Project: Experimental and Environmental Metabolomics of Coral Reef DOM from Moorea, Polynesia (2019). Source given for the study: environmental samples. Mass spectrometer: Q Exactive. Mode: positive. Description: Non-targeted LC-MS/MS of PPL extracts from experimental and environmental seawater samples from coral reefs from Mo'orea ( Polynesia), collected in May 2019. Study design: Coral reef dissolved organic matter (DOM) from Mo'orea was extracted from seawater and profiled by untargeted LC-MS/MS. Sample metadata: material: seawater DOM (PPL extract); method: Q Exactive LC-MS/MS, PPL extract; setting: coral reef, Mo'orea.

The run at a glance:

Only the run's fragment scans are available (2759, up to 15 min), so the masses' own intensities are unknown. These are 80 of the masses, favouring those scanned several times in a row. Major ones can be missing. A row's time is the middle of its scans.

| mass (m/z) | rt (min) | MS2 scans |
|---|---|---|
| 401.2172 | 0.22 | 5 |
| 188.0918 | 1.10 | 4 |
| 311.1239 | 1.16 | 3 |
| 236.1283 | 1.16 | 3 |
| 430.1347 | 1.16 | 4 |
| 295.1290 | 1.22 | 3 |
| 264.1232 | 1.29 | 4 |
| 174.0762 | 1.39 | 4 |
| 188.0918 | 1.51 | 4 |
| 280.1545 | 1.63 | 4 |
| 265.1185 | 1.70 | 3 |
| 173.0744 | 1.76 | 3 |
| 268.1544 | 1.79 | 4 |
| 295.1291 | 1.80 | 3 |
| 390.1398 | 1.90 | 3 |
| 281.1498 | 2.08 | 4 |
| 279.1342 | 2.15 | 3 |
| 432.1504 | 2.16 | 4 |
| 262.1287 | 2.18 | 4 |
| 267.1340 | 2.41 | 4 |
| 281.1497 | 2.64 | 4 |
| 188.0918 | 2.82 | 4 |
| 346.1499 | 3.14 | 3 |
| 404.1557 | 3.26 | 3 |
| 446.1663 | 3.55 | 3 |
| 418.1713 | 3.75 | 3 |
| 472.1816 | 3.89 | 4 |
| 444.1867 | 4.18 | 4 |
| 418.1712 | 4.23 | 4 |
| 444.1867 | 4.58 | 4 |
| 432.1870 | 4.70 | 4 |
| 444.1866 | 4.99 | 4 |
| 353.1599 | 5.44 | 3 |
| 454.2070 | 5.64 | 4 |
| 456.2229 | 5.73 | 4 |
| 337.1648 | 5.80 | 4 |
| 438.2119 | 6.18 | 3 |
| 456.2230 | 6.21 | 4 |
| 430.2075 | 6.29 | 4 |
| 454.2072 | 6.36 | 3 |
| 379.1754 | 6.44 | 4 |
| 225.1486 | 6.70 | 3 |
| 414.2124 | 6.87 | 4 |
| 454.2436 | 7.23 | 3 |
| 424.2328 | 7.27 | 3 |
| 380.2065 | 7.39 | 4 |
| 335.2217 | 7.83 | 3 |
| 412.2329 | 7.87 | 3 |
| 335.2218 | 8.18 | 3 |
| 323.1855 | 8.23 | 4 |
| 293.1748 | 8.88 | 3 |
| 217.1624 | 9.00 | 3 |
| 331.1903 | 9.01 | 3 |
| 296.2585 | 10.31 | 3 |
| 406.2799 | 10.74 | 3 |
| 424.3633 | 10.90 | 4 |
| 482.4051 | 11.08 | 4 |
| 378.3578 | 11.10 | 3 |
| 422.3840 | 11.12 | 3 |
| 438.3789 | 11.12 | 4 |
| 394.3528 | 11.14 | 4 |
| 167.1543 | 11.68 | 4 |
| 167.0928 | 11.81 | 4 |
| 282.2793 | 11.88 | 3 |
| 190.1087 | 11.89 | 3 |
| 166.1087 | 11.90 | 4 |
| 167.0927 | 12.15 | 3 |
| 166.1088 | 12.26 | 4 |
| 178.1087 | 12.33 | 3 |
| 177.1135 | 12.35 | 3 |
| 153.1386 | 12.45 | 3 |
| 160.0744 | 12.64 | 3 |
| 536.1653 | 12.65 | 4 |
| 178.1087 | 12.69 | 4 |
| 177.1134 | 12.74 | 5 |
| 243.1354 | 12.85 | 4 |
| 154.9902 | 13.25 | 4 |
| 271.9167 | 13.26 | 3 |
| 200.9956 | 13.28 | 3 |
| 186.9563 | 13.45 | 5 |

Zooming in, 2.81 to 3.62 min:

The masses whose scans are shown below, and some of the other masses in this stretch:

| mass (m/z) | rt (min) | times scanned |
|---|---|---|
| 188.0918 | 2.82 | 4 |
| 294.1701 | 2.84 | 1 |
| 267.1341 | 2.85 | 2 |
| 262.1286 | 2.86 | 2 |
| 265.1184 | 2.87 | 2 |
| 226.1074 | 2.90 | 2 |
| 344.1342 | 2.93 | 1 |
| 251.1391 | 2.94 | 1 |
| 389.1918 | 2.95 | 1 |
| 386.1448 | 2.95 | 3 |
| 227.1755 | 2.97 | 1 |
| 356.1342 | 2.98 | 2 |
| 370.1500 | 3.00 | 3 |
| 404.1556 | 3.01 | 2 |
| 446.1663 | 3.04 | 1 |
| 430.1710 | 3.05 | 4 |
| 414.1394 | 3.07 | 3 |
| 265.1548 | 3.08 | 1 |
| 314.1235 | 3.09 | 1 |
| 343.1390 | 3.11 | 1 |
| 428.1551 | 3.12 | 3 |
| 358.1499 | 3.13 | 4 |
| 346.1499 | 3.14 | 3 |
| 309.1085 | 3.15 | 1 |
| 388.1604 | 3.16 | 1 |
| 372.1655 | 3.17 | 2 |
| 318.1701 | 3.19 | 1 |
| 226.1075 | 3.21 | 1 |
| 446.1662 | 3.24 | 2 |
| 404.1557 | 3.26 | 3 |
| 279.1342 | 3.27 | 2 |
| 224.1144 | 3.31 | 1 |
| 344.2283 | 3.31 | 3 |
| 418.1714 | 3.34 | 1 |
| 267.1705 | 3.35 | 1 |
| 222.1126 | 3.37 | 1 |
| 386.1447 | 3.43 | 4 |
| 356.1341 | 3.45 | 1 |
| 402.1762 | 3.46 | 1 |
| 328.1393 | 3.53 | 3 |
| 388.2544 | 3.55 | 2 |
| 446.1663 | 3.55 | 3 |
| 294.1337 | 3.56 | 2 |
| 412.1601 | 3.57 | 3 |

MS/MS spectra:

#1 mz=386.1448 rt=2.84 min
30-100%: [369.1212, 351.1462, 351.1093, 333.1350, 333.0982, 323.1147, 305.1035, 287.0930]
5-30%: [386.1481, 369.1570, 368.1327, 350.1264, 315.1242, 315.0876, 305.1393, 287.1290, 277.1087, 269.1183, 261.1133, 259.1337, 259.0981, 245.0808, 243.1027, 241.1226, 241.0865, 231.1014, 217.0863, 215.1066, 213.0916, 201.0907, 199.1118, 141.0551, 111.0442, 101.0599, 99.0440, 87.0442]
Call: Likely formula C17H20O9 ([M+NH4]+, ion C17H24NO9+).

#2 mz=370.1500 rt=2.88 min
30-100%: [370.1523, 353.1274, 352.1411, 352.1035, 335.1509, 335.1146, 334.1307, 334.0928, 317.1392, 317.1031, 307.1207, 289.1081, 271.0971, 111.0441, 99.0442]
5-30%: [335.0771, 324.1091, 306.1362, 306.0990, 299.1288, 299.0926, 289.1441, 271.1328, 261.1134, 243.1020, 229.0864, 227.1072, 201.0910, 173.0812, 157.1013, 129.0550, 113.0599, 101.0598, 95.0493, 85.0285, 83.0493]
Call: Losses from the precursor: C2H6O to 324.1091. Low-mass fragments fit 173.0812 C8H13O4+, 157.1013 C12H13+, 129.0550 C6H9O3+, 113.0599 C6H9O2+, 111.0441 C6H7O2+, 101.0598 C5H9O2+, 99.0442 C5H7O2+, 95.0493 C6H7O+, 85.0285 C4H5O2+, 83.0493 C5H7O+.

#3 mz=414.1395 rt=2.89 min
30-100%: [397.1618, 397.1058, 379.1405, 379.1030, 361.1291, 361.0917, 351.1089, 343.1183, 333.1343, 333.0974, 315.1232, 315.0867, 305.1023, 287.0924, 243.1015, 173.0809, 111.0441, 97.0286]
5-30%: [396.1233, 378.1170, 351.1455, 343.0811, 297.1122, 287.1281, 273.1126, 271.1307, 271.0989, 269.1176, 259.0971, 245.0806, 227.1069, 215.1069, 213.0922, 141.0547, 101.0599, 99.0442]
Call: Likely formula C18H20O10 ([M+NH4]+, ion C18H24NO10+).
Peak assignments:
  m/z 379.1030 C18H19O9+ (H2O + NH3 lost)
  m/z 361.0917 C18H17O8+ (2 H2O + NH3 lost)
  m/z 343.0811 C18H15O7+
  m/z 333.0974 C17H17O7+
  m/z 315.0867 C17H15O6+
  m/z 305.1023 C16H17O6+ (C2H7NO4 lost)
  m/z 287.1281 C17H19O4+ (CH5NO6 lost)
  m/z 287.0924 C16H15O5+
  m/z 273.1126 C16H17O4+ (C2H7NO6 lost)
  m/z 269.1176 C17H17O3+
  m/z 259.0971 C15H15O4+ (C3H9NO6 lost)
  m/z 245.0806 C14H13O4+ (C4H11NO6 lost)
  m/z 243.1015 C15H15O3+ (C3H9NO7 lost)
  m/z 227.1069 C15H15O2+ (C3H9NO8 lost)
  m/z 215.1069 C14H15O2+ (C4H9NO8 lost)
  m/z 173.0809 C8H13O4+
  m/z 141.0547 C7H9O3+
  m/z 111.0441 C6H7O2+
  m/z 101.0599 C5H9O2+
  m/z 99.0442 C5H7O2+
  m/z 97.0286 C5H5O2+

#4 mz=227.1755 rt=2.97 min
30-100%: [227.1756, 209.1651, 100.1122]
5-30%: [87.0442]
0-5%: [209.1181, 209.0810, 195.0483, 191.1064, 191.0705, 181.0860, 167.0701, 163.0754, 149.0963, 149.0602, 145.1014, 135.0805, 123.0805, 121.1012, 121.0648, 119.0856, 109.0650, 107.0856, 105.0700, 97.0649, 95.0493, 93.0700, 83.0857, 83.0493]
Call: The ion is C12H23N2O2+.
Peak assignments:
  m/z 227.1756 C12H23N2O2+ (precursor)
  m/z 209.1651 C12H21N2O+ (H2O lost)
  m/z 100.1122 C6H14N+ (C6H9NO2 lost)
  m/z 87.0442 C4H7O2+ (C8H16N2 lost)
  m/z 83.0857 C6H11+ (C6H12N2O2 lost)

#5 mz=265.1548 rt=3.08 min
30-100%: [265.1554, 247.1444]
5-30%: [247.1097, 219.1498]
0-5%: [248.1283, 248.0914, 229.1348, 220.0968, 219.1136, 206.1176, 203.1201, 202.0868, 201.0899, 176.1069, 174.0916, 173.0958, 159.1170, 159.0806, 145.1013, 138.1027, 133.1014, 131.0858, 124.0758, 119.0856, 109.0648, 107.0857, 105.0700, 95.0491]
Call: The ion is C14H21N2O3+.
Peak assignments:
  m/z 265.1554 C14H21N2O3+ (precursor)
  m/z 248.1283 C14H18NO3+ (NH3 lost)
  m/z 247.1444 C14H19N2O2+ (H2O lost)
  m/z 219.1498 C13H19N2O+ (CH2O2 lost)
  m/z 219.1136 C12H15N2O2+ (C2H6O lost)

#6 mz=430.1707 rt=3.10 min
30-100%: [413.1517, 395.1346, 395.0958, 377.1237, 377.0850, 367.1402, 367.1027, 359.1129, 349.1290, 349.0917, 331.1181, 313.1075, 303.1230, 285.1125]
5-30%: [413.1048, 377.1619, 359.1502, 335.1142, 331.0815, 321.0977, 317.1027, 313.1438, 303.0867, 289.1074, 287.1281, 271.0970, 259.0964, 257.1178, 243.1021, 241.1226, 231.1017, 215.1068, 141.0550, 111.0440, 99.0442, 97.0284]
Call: Likely formula C19H24O10 ([M+NH4]+, ion C19H28NO10+).
Peak assignments:
  m/z 395.1346 C19H23O9+ (H2O + NH3 lost)
  m/z 377.1237 C19H21O8+ (2 H2O + NH3 lost)
  m/z 367.1027 C17H19O9+
  m/z 359.1129 C19H19O7+
  m/z 349.1290 C18H21O7+
  m/z 349.0917 C17H17O8+
  m/z 331.1181 C18H19O6+
  m/z 331.0815 C17H15O7+
  m/z 321.0977 C16H17O7+
  m/z 317.1027 C17H17O6+
  m/z 313.1075 C18H17O5+
  m/z 303.1230 C17H19O5+
  m/z 303.0867 C16H15O6+
  m/z 289.1074 C16H17O5+
  m/z 287.1281 C17H19O4+
  m/z 285.1125 C17H17O4+
  m/z 271.0970 C16H15O4+
  m/z 257.1178 C16H17O3+
  m/z 241.1226 C16H17O2+
  m/z 231.1017 C14H15O3+ (C5H13NO7 lost)
  m/z 215.1068 C14H15O2+
  m/z 141.0550 C7H9O3+
  m/z 111.0440 C6H7O2+
  m/z 99.0442 C5H7O2+
  m/z 97.0284 C5H5O2+

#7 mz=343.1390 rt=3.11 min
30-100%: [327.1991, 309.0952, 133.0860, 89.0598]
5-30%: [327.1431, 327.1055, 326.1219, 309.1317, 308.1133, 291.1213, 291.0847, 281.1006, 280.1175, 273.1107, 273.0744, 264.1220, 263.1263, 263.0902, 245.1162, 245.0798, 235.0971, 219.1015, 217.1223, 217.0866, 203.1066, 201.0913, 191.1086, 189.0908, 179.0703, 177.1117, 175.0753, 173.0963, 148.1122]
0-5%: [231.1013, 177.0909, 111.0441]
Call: Best ion formula, uncertain: C16H23O8+. This ion alone may not settle the call.

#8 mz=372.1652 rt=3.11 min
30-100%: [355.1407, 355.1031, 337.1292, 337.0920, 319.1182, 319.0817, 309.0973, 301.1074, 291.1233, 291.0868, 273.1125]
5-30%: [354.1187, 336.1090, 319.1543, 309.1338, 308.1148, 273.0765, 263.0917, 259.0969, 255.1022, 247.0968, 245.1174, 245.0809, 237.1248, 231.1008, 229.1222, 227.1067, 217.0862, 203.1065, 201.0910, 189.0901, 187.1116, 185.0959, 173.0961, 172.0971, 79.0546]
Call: The ion is C17H26NO8+.
Peak assignments:
  m/z 337.1292 C17H21O7+ (H2O + NH3 lost)
  m/z 319.1182 C17H19O6+ (2 H2O + NH3 lost)
  m/z 309.1338 C16H21O6+ (CH5NO2 lost)
  m/z 309.0973 C15H17O7+
  m/z 301.1074 C17H17O5+
  m/z 291.1233 C16H19O5+
  m/z 291.0868 C15H15O6+
  m/z 273.1125 C16H17O4+
  m/z 273.0765 C15H13O5+
  m/z 263.0917 C14H15O5+
  m/z 259.0969 C15H15O4+
  m/z 255.1022 C16H15O3+
  m/z 247.0968 C14H15O4+
  m/z 245.1174 C15H17O3+
  m/z 245.0809 C14H13O4+
  m/z 231.1008 C14H15O3+
  m/z 229.1222 C15H17O2+
  m/z 227.1067 C15H15O2+
  m/z 203.1065 C13H15O2+ (C4H11NO6 lost)
  m/z 201.0910 C13H13O2+
  m/z 189.0901 C12H13O2+ (C5H13NO6 lost)
  m/z 187.1116 C13H15O+ (C4H11NO7 lost)
  m/z 185.0959 C13H13O+
  m/z 173.0961 C12H13O+ (C5H13NO7 lost)
  m/z 172.0971 C8H14NO3+
  m/z 79.0546 C6H7+

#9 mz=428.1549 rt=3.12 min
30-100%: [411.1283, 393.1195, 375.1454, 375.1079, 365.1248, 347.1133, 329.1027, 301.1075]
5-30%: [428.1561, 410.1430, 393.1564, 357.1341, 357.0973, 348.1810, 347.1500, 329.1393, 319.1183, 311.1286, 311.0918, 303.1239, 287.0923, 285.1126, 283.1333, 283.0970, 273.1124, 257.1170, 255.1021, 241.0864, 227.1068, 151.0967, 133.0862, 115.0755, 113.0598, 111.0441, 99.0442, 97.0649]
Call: The ion is C19H26NO10+.
Peak assignments:
  m/z 428.1561 C19H26NO10+ (precursor)
  m/z 411.1283 C19H23O10+ (NH3 lost)
  m/z 393.1195 C19H21O9+ (H2O + NH3 lost)
  m/z 375.1079 C19H19O8+ (2 H2O + NH3 lost)
  m/z 357.0973 C19H17O7+
  m/z 347.1133 C18H19O7+
  m/z 329.1027 C18H17O6+
  m/z 319.1183 C17H19O6+ (C2H7NO4 lost)
  m/z 311.0918 C18H15O5+
  m/z 303.1239 C17H19O5+ (C2H7NO5 lost)
  m/z 301.1075 C17H17O5+
  m/z 287.0923 C16H15O5+
  m/z 285.1126 C17H17O4+
  m/z 283.1333 C18H19O3+
  m/z 283.0970 C17H15O4+
  m/z 273.1124 C16H17O4+ (C3H9NO6 lost)
  m/z 257.1170 C16H17O3+ (C3H9NO7 lost)
  m/z 255.1021 C16H15O3+
  m/z 227.1068 C15H15O2+
  m/z 151.0967 C6H15O4+
  m/z 133.0862 C6H13O3+
  m/z 115.0755 C6H11O2+
  m/z 113.0598 C6H9O2+
  m/z 111.0441 C6H7O2+
  m/z 99.0442 C5H7O2+
  m/z 97.0649 C6H9O+

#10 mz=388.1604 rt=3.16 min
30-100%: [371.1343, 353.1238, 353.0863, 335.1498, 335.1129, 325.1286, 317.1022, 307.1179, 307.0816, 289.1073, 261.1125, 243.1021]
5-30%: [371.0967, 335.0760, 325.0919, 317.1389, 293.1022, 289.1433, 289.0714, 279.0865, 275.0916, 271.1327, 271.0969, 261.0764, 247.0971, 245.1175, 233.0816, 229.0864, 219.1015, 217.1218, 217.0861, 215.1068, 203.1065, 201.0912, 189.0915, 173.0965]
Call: Likely formula C17H22O9 ([M+NH4]+, ion C17H26NO9+). Likely class: Prenol lipids.
Peak assignments:
  m/z 371.1343 C17H23O9+ (NH3 lost)
  m/z 353.1238 C17H21O8+ (H2O + NH3 lost)
  m/z 335.1129 C17H19O7+ (2 H2O + NH3 lost)
  m/z 325.1286 C16H21O7+ (CH5NO2 lost)
  m/z 325.0919 C15H17O8+
  m/z 317.1022 C17H17O6+
  m/z 307.1179 C16H19O6+
  m/z 307.0816 C15H15O7+
  m/z 293.1022 C15H17O6+
  m/z 289.1073 C16H17O5+
  m/z 289.0714 C15H13O6+
  m/z 279.0865 C14H15O6+
  m/z 275.0916 C15H15O5+
  m/z 271.0969 C16H15O4+
  m/z 261.1125 C15H17O4+
  m/z 261.0764 C14H13O5+
  m/z 247.0971 C14H15O4+
  m/z 245.1175 C15H17O3+
  m/z 243.1021 C15H15O3+
  m/z 229.0864 C14H13O3+
  m/z 219.1015 C13H15O3+ (C4H11NO6 lost)
  m/z 217.1218 C14H17O2+ (C3H9NO7 lost)
  m/z 215.1068 C14H15O2+
  m/z 203.1065 C13H15O2+ (C4H11NO7 lost)
  m/z 201.0912 C13H13O2+
  m/z 189.0915 C12H13O2+ (C5H13NO7 lost)
  m/z 173.0965 C12H13O+

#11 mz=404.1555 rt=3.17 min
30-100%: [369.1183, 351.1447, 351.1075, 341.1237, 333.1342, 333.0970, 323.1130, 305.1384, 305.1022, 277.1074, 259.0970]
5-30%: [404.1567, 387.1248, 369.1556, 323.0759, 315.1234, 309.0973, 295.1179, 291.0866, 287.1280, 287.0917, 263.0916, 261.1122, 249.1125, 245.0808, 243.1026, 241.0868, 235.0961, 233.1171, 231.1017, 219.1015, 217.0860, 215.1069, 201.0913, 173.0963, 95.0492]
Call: Likely formula C17H22O10 ([M+NH4]+, ion C17H26NO10+).
Peak assignments:
  m/z 404.1567 C17H26NO10+ (precursor)
  m/z 369.1183 C17H21O9+ (H2O + NH3 lost)
  m/z 351.1075 C17H19O8+ (2 H2O + NH3 lost)
  m/z 341.1237 C16H21O8+ (CH5NO2 lost)
  m/z 333.0970 C17H17O7+
  m/z 323.1130 C16H19O7+
  m/z 323.0759 C15H15O8+
  m/z 309.0973 C15H17O7+
  m/z 305.1022 C16H17O6+
  m/z 295.1179 C15H19O6+ (C2H7NO4 lost)
  m/z 291.0866 C15H15O6+
  m/z 287.0917 C16H15O5+
  m/z 277.1074 C15H17O5+
  m/z 263.0916 C14H15O5+
  m/z 261.1122 C15H17O4+
  m/z 259.0970 C15H15O4+
  m/z 249.1125 C14H17O4+ (C3H9NO6 lost)
  m/z 245.0808 C14H13O4+
  m/z 243.1026 C15H15O3+
  m/z 241.0868 C15H13O3+
  m/z 235.0961 C13H15O4+ (C4H11NO6 lost)
  m/z 233.1171 C14H17O3+ (C3H9NO7 lost)
  m/z 231.1017 C14H15O3+
  m/z 219.1015 C13H15O3+ (C4H11NO7 lost)
  m/z 217.0860 C13H13O3+
  m/z 215.1069 C14H15O2+
  m/z 201.0913 C13H13O2+
  m/z 173.0963 C12H13O+
  m/z 95.0492 C6H7O+

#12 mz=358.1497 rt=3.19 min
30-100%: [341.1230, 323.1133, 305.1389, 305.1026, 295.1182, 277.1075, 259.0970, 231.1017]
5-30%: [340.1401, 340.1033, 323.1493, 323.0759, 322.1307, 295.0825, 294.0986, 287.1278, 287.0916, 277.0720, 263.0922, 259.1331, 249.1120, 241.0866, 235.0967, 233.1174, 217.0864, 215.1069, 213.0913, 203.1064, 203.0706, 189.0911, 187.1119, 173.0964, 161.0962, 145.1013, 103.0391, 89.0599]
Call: The ion is C16H24NO8+.
Peak assignments:
  m/z 341.1230 C16H21O8+ (NH3 lost)
  m/z 340.1401 C16H22NO7+ (H2O lost)
  m/z 323.1133 C16H19O7+ (H2O + NH3 lost)
  m/z 305.1026 C16H17O6+ (2 H2O + NH3 lost)
  m/z 295.1182 C15H19O6+ (CH5NO2 lost)
  m/z 287.0916 C16H15O5+
  m/z 277.1075 C15H17O5+
  m/z 263.0922 C14H15O5+
  m/z 259.0970 C15H15O4+
  m/z 249.1120 C14H17O4+ (C2H7NO4 lost)
  m/z 241.0866 C15H13O3+
  m/z 235.0967 C13H15O4+ (C3H9NO4 lost)
  m/z 233.1174 C14H17O3+ (C2H7NO5 lost)
  m/z 231.1017 C14H15O3+
  m/z 217.0864 C13H13O3+
  m/z 215.1069 C14H15O2+
  m/z 213.0913 C14H13O2+
  m/z 203.1064 C13H15O2+ (C3H9NO6 lost)
  m/z 189.0911 C12H13O2+ (C4H11NO6 lost)
  m/z 187.1119 C13H15O+ (C3H9NO7 lost)
  m/z 173.0964 C12H13O+ (C4H11NO7 lost)
  m/z 161.0962 C11H13O+ (C5H11NO7 lost)
  m/z 145.1013 C11H13+
  m/z 103.0391 C4H7O3+
  m/z 89.0599 C4H9O2+

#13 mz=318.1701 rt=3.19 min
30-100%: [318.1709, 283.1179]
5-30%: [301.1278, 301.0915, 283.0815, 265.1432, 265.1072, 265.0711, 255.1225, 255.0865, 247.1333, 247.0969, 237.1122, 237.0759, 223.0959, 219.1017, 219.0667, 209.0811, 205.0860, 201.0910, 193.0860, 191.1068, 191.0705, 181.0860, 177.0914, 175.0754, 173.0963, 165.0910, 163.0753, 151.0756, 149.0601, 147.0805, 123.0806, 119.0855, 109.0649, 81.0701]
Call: Low-mass fragments fit 151.0756 C9H11O2+, 123.0806 C8H11O+, 119.0855 C9H11+, 109.0649 C7H9O+, 81.0701 C6H9+.

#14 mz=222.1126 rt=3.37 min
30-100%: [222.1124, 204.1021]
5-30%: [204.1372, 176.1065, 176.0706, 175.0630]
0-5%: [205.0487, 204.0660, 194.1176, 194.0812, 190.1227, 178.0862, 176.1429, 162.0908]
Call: The ion is C12H16NO3+.
Peak assignments:
  m/z 222.1124 C12H16NO3+ (precursor)
  m/z 204.1021 C12H14NO2+ (H2O lost)
  m/z 176.1065 C11H14NO+ (CH2O2 lost)
  m/z 176.0706 C10H10NO2+ (C2H6O lost)
  m/z 175.0630 C10H9NO2+•

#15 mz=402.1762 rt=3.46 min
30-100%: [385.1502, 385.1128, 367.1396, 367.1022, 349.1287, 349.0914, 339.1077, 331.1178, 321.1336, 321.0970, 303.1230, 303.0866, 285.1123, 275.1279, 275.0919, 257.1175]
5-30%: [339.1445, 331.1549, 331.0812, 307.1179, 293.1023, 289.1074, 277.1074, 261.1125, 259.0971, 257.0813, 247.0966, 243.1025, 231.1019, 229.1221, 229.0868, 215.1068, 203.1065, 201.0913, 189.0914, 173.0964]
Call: Likely formula C18H24O9 ([M+NH4]+, ion C18H28NO9+).
Peak assignments:
  m/z 385.1502 C18H25O9+ (NH3 lost)
  m/z 367.1396 C18H23O8+ (H2O + NH3 lost)
  m/z 349.1287 C18H21O7+ (2 H2O + NH3 lost)
  m/z 339.1445 C17H23O7+ (CH5NO2 lost)
  m/z 339.1077 C16H19O8+
  m/z 331.1178 C18H19O6+
  m/z 321.1336 C17H21O6+
  m/z 321.0970 C16H17O7+
  m/z 307.1179 C16H19O6+
  m/z 303.1230 C17H19O5+
  m/z 303.0866 C16H15O6+
  m/z 293.1023 C15H17O6+
  m/z 289.1074 C16H17O5+
  m/z 285.1123 C17H17O4+
  m/z 277.1074 C15H17O5+
  m/z 275.1279 C16H19O4+
  m/z 275.0919 C15H15O5+
  m/z 261.1125 C15H17O4+
  m/z 259.0971 C15H15O4+
  m/z 257.1175 C16H17O3+
  m/z 257.0813 C15H13O4+
  m/z 243.1025 C15H15O3+
  m/z 229.1221 C15H17O2+
  m/z 215.1068 C14H15O2+
  m/z 203.1065 C13H15O2+ (C5H13NO7 lost)
  m/z 201.0913 C13H13O2+
  m/z 189.0914 C12H13O2+
  m/z 173.0964 C12H13O+

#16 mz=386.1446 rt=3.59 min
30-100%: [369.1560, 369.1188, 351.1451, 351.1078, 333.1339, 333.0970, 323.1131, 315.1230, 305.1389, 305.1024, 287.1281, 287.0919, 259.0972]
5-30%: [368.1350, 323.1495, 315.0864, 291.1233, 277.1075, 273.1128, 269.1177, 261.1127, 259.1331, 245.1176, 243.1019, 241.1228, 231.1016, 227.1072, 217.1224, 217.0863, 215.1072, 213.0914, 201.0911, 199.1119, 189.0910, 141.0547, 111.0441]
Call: The ion is C17H24NO9+.
Peak assignments:
  m/z 369.1188 C17H21O9+ (NH3 lost)
  m/z 368.1350 C17H22NO8+ (H2O lost)
  m/z 351.1078 C17H19O8+ (H2O + NH3 lost)
  m/z 333.0970 C17H17O7+ (2 H2O + NH3 lost)
  m/z 323.1131 C16H19O7+ (CH5NO2 lost)
  m/z 315.0864 C17H15O6+
  m/z 305.1024 C16H17O6+
  m/z 291.1233 C16H19O5+ (CH5NO4 lost)
  m/z 287.0919 C16H15O5+
  m/z 277.1075 C15H17O5+ (C2H7NO4 lost)
  m/z 273.1128 C16H17O4+
  m/z 261.1127 C15H17O4+ (C2H7NO5 lost)
  m/z 259.1331 C16H19O3+ (CH5NO6 lost)
  m/z 259.0972 C15H15O4+
  m/z 245.1176 C15H17O3+ (C2H7NO6 lost)
  m/z 243.1019 C15H15O3+
  m/z 241.1228 C16H17O2+
  m/z 231.1016 C14H15O3+ (C3H9NO6 lost)
  m/z 227.1072 C15H15O2+
  m/z 217.1224 C14H17O2+ (C3H7NO7 lost)
  m/z 217.0863 C13H13O3+ (C4H11NO6 lost)
  m/z 215.1072 C14H15O2+ (C3H9NO7 lost)
  m/z 213.0914 C14H13O2+
  m/z 201.0911 C13H13O2+ (C4H11NO7 lost)
  m/z 199.1119 C14H15O+ (C3H9NO8 lost)
  m/z 189.0910 C12H13O2+ (C5H11NO7 lost)
  m/z 141.0547 C7H9O3+
  m/z 111.0441 C6H7O2+

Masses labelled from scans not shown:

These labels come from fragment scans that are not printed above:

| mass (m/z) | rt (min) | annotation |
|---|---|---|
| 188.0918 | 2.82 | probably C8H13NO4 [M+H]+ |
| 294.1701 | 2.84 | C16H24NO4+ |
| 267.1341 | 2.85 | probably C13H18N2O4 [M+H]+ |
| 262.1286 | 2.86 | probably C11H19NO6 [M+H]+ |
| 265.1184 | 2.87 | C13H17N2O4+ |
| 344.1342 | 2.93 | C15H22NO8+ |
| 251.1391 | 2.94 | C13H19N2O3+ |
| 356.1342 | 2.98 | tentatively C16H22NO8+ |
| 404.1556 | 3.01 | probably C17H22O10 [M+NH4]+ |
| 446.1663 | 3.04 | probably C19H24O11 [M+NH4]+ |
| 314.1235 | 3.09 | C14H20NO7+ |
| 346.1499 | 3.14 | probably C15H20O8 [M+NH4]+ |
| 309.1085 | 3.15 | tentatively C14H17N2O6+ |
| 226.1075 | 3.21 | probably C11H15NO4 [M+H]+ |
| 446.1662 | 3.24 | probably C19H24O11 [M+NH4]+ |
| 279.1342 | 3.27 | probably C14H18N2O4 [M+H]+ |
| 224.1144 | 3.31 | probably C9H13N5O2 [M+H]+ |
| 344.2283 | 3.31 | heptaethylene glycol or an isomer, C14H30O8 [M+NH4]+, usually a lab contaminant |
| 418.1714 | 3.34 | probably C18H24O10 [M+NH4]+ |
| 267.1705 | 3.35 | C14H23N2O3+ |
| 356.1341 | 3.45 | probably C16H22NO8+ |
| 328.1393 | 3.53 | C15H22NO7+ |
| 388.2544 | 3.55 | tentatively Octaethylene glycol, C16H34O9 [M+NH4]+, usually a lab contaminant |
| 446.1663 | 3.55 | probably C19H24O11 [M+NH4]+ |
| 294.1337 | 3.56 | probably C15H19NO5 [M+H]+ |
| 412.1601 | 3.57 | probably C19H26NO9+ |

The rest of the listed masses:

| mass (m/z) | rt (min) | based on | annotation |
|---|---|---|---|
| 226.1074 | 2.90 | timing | probably [M+H-2H2O]+ of the molecule that gives 262.1286 (C11H19NO6) |
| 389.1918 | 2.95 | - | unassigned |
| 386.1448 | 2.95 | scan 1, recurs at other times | probably C17H20O9 [M+NH4]+ (perhaps background, or a peak's tail) |
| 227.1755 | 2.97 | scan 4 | C12H23N2O2+ |
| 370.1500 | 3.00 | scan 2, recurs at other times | unassigned (perhaps background, or a peak's tail) |
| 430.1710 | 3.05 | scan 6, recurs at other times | probably C19H24O10 [M+NH4]+ (perhaps background, or a peak's tail) |
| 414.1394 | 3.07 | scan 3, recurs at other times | probably C18H20O10 [M+NH4]+ (perhaps background, or a peak's tail) |
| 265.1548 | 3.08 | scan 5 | C14H21N2O3+ |
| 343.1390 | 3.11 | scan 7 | tentatively C16H23O8+ |
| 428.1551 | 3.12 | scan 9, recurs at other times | C19H26NO10+ (perhaps background, or a peak's tail) |
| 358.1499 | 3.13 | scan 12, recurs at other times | C16H24NO8+ (perhaps background, or a peak's tail) |
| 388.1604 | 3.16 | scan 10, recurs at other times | probably C17H22O9 [M+NH4]+ (perhaps background, or a peak's tail) |
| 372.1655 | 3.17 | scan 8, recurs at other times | C17H26NO8+ (perhaps background, or a peak's tail) |
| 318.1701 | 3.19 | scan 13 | unassigned |
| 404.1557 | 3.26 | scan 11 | probably C17H22O10 [M+NH4]+ |
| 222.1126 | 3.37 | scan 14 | C12H16NO3+ |
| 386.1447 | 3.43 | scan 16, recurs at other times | C17H24NO9+ (perhaps background, or a peak's tail) |
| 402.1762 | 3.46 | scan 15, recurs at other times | probably C18H24O9 [M+NH4]+ (perhaps background, or a peak's tail) |

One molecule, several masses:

- At 2.86 min, 2 masses probably come from one molecule, C11H19NO6: 262.1286 [M+H]+ and 226.1074 [M+H-2H2O]+.